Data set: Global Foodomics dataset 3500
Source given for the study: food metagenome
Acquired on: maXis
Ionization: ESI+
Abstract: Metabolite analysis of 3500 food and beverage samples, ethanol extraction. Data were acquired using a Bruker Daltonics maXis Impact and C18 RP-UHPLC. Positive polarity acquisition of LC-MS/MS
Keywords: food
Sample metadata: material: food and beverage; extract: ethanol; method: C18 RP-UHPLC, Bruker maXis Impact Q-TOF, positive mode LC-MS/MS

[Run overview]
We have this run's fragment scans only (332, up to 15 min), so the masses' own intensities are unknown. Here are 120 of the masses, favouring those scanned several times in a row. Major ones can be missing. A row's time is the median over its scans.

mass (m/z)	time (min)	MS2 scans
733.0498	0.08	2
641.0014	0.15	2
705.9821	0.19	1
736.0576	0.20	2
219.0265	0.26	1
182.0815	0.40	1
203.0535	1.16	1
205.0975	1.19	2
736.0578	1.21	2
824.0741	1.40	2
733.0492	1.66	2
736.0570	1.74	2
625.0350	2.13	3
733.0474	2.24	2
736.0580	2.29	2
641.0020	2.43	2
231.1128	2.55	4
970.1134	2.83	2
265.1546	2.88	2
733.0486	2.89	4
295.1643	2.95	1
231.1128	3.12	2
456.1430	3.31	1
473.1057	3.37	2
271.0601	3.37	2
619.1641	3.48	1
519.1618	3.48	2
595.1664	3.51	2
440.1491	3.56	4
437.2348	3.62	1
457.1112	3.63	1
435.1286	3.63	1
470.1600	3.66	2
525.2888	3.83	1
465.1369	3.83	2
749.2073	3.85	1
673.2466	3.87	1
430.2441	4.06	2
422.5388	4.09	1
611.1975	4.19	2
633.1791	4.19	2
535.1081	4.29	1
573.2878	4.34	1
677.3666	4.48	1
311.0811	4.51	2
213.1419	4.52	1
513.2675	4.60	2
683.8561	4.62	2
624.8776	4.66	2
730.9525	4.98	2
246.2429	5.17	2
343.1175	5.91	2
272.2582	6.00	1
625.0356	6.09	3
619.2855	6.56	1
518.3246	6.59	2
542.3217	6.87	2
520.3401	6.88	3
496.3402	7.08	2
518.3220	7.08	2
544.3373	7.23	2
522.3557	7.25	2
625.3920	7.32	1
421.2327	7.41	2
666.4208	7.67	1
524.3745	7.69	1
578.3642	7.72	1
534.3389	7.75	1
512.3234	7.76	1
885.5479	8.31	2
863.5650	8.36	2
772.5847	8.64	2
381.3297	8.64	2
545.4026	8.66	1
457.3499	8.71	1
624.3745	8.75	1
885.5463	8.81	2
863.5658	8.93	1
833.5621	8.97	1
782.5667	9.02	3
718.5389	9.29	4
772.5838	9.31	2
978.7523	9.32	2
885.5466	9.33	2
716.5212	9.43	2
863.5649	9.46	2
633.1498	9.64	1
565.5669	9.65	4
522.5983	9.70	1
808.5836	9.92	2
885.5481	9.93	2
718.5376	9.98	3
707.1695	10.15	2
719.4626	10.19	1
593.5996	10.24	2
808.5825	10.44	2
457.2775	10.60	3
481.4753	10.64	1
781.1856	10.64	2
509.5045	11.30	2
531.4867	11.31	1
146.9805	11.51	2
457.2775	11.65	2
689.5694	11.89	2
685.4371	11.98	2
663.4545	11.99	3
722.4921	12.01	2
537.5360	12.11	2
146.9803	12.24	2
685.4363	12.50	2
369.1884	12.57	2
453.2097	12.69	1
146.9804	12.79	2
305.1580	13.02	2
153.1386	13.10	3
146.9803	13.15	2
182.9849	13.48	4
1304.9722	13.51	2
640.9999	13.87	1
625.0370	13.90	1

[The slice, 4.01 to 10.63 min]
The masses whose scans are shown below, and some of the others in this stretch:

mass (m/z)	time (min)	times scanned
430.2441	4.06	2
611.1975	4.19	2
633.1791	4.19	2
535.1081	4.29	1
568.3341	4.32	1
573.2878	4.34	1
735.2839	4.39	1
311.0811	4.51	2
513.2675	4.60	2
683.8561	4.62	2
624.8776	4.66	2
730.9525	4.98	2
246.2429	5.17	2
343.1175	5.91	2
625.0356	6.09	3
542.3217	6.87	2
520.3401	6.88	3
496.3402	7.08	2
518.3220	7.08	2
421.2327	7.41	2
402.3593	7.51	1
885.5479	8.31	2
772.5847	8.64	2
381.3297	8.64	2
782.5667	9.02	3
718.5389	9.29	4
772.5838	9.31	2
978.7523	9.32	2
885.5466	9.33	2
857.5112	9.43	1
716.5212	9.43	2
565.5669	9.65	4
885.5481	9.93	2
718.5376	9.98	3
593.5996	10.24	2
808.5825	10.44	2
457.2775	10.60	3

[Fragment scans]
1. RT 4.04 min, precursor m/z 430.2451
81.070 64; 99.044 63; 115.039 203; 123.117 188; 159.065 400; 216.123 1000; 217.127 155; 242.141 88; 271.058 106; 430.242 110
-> [M+H]+ of C21H35NO8, probably COC(=O)CCC(=O)OCCN1C(C)(C)CC(OC(=O)CCC(=O)OC)CC1(C)C. Likely class: Carboxylic acids and derivatives.
Chance of each structure for C21H35NO8 [M+H]+: COC(=O)CCC(=O)OCCN1C(C)(C)CC(OC(=O)CCC(=O)OC)CC1(C)C, p=78%; other, p=22%
Fragment ions: 81.070: C6H9+; 99.044: C5H7O2+; 115.039: C5H7O3+ from *C(=O)CCC(=O)OC; 123.117: C9H15+; 159.065: C7H11O4+ from *CCOC(=O)CCC(=O)OC; 216.123: C10H18NO4+; 430.242: C21H36NO8+ (precursor)

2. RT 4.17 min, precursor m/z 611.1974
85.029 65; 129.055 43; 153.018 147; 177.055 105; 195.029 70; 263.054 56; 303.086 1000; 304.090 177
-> [M+H]+ of C28H34O15; a weak lead is Hesperidin, COc1ccc(C2CC(=O)c3c(O)cc(OC4OC(COC5OC(C)C(O)C(O)C5O)C(O)C(O)C4O)cc3O2)cc1O or something close to it. Likely class: Flavonoids.
Fragment ions: 85.029: C4H5O2+; 129.055: C6H9O3+; 153.018: C7H5O4+; 177.055: C10H9O3+; 195.029: C9H7O5+; 263.054: C13H11O6+; 303.086: C16H15O6+

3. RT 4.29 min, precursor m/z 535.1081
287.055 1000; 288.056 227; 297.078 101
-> Ion formula C24H23O14+; adduct and structure open.
Chance of each structure: O=C(O)CC(=O)OCC1OC(Oc2cc3c(O)cc(O)cc3[o+]c2-c2ccc(O)c(O)c2)C(O)C(O)C1O as [M]+, p=22%; Luteolin 7-O-(6''-malonylglucoside), O=C(O)CC(=O)OCC1OC(Oc2cc(O)c3c(=O)cc(-c4ccc(O)c(O)c4)oc3c2)C(O)C(O)C1O as [M+H]+, p=7%; O=C(O)CC(=O)OCC1OC(Oc2cc(O)c3c(=O)c(O)c(-c4ccc(O)cc4)oc3c2)C(O)C(O)C1O as [M+H]+, p=3%; other, p=68%
Fragment ions: 287.055: C15H11O6+

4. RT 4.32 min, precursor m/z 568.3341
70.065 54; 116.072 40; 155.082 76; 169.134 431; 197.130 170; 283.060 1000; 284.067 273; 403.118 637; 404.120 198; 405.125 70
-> Ion formula probably C26H50NO12+. Another ion of the same compound would help confirm this. Much of the strong signal is not assigned to this ion.

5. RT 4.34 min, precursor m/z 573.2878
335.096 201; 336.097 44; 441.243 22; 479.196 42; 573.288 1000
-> C26H46NaO12+; most likely C26H46O12 as [M+Na]+. No structure assigned.

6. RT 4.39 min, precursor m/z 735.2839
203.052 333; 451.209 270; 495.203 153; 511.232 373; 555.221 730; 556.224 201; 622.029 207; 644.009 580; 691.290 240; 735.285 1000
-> [M+Na]+ of C34H48O16; a weak lead is Nomilinic acid glycoside, CC(=O)OC(CC(=O)O)C1(C)C(C(C)(C)O)CC(=O)C2(C)C1CCC(C)(C(OC1OC(CO)C(O)C(O)C1O)c1ccoc1)C21OC1C(=O)O or something close to it.
Chance of each structure for C34H48O16 [M+Na]+: Nomilinic acid glycoside, CC(=O)OC(CC(=O)O)C1(C)C(C(C)(C)O)CC(=O)C2(C)C1CCC(C)(C(OC1OC(CO)C(O)C(O)C1O)c1ccoc1)C21OC1C(=O)O, p=14%; other, p=86%
Fragment ions: 203.052: C6H12NaO6+; 451.209: C25H32NaO6+; 555.221: C28H36NaO10+; 735.285: C34H48NaO16+ (precursor)

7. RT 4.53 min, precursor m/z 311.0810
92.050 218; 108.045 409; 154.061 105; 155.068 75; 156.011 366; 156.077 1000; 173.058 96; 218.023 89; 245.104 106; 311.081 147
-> [M+H]+ of C12H14N4O4S, probably Sulfadimethoxine, COc1cc(NS(=O)(=O)c2ccc(N)cc2)nc(OC)n1. Likely class: Benzene and substituted derivatives.
Chance of each structure for C12H14N4O4S [M+H]+: Sulfadimethoxine, COc1cc(NS(=O)(=O)c2ccc(N)cc2)nc(OC)n1, p=79%; sulphamoprine, COc1cc(OC)nc(NS(=O)(=O)c2ccc(N)cc2)n1, p=9%; Sulfadoxine, COc1ncnc(NS(=O)(=O)c2ccc(N)cc2)c1OC, p=5%; other, p=7%
Fragment ions: 92.050: C6H6N+ from *c1ccc(N)cc1; 108.045: C6H6NO+; 154.061: C6H8N3O2+ from *Nc1cc(OC)nc(OC)n1; 156.011: C6H6NO2S+ from *S(=O)(=O)c1ccc(N)cc1; 156.077: C6H10N3O2+ from *Nc1cc(OC)nc(OC)n1; 218.023: C6H8N3O4S+ from *S(=O)(=O)Nc1cc(OC)nc(OC)n1; 245.104: C12H13N4O2+ loss of H2O2S; 311.081: C12H15N4O4S+ (precursor)

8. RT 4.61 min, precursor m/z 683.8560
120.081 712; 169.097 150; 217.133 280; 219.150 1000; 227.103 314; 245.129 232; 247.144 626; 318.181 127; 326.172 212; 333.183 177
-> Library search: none. No formula scored well. Fragments with one fitting formula: 120.081 C8H10N+. Commonly read as 120.081 (phenylalanine immonium), though other structures fit.

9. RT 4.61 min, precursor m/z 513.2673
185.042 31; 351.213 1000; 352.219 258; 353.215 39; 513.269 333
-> C24H42NaO10+; most likely C24H42O10 as [M+Na]+. No structure assigned.
Fragment ions: 351.213: C18H32NaO5+; 513.269: C24H42NaO10+ (precursor)

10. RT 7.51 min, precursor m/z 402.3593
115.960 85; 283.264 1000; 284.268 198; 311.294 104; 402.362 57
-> Ion formula probably C23H48NO4+. A better scan would help confirm this.
Fragment ions: 283.264: C18H35O2+; 311.294: C20H39O2+ loss of C3H9NO2; 402.362: C23H48NO4+ (precursor)

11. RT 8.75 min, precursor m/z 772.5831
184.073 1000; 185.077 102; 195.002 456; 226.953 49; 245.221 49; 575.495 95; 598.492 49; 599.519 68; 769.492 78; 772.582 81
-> Ion formula probably C43H83NO8P+.
Fragment ions: 184.073: C5H15NO4P+; 772.582: C43H83NO8P+ (precursor)

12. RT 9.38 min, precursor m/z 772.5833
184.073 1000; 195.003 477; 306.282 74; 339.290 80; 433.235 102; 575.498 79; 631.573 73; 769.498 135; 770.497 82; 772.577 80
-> Ion formula probably C43H83NO8P+.
Fragment ions: 184.073: C5H15NO4P+; 339.290: C21H39O3+; 433.235: C21H38O7P+; 772.577: C43H83NO8P+ (precursor)

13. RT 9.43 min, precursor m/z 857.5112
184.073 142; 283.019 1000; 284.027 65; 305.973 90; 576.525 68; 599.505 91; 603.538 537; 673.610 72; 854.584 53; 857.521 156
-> C43H79NaO13P+; most likely C43H79O13P as [M+Na]+. No structure assigned. A better scan would help confirm this.
Fragment ions: 283.019: C6H13NaO9P+; 599.505: C39H67O4+; 857.521: C43H79NaO13P+ (precursor)

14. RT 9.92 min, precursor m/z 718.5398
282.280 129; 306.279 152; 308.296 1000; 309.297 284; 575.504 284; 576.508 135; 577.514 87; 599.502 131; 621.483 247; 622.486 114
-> Probably PE 34:1, C39H76NO8P, as [M+H]+.
Fragment ions: 282.280: C18H36NO+; 306.279: C20H36NO+; 308.296: C20H38NO+; 575.504: C37H67O4+

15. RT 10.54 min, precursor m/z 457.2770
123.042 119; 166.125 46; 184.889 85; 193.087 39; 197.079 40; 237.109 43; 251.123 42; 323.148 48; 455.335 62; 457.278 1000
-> Ion formula probably C22H42NaO8+. A better scan would help confirm this.

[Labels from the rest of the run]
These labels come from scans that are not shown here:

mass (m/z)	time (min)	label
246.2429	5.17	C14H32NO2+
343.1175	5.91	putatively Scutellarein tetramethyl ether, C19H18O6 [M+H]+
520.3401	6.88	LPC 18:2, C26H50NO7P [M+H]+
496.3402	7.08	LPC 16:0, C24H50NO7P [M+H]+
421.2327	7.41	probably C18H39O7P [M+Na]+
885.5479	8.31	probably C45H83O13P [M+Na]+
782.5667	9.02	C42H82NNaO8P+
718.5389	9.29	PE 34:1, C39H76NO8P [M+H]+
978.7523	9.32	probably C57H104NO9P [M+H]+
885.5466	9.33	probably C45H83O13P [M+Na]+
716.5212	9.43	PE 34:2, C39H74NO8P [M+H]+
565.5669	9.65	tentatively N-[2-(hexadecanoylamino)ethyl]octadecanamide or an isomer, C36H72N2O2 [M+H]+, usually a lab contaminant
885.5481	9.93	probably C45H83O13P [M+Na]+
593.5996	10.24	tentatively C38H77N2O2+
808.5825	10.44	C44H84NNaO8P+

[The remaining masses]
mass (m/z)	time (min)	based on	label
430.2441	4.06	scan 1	likely COC(=O)CCC(=O)OCCN1C(C)(C)CC(OC(=O)CCC(=O)OC)CC1(C)C, C21H35NO8 [M+H]+, usually a lab contaminant
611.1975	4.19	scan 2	tentatively Hesperidin or an isomer, C28H34O15 [M+H]+
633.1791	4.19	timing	probably [M+Na]+ of the molecule that gives 611.1975 (tentatively Hesperidin or an isomer)
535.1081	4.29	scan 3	C24H23O14+
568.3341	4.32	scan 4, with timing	probably [M+NH4]+ of the molecule that gives 573.2878 (C26H46O12)
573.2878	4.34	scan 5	probably C26H46O12 [M+Na]+
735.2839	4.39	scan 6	tentatively Nomilinic acid glycoside or an isomer, C34H48O16 [M+Na]+
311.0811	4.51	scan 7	likely Sulfadimethoxine, C12H14N4O4S [M+H]+, often an added standard
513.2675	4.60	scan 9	probably C24H42O10 [M+Na]+
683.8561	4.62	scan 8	no label
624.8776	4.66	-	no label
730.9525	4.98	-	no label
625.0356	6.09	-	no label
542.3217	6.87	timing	probably [M+Na]+ of the molecule that gives 520.3401 (LPC 18:2)
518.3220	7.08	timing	probably [M+Na]+ of the molecule that gives 496.3402 (LPC 16:0)
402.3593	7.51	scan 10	tentatively C23H48NO4+
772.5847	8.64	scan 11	tentatively C43H83NO8P+
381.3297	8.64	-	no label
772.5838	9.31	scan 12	tentatively C43H83NO8P+
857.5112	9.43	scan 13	probably C43H79O13P [M+Na]+
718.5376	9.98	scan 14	likely PE 34:1, C39H76NO8P [M+H]+
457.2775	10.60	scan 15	tentatively C22H42NaO8+

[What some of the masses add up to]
- At 4.19 min, 2 masses probably come from one molecule, tentatively Hesperidin or an isomer (C28H34O15): 611.1975 [M+H]+ and 633.1791 [M+Na]+.
- At 4.34 min, 2 masses probably come from one molecule, C26H46O12: 573.2878 [M+Na]+ and 568.3341 [M+NH4]+.
- At 6.88 min, 2 masses probably come from one molecule, LPC 18:2 (C26H50NO7P): 520.3401 [M+H]+ and 542.3217 [M+Na]+.
- At 7.08 min, 2 masses probably come from one molecule, LPC 16:0 (C24H50NO7P): 496.3402 [M+H]+ and 518.3220 [M+Na]+.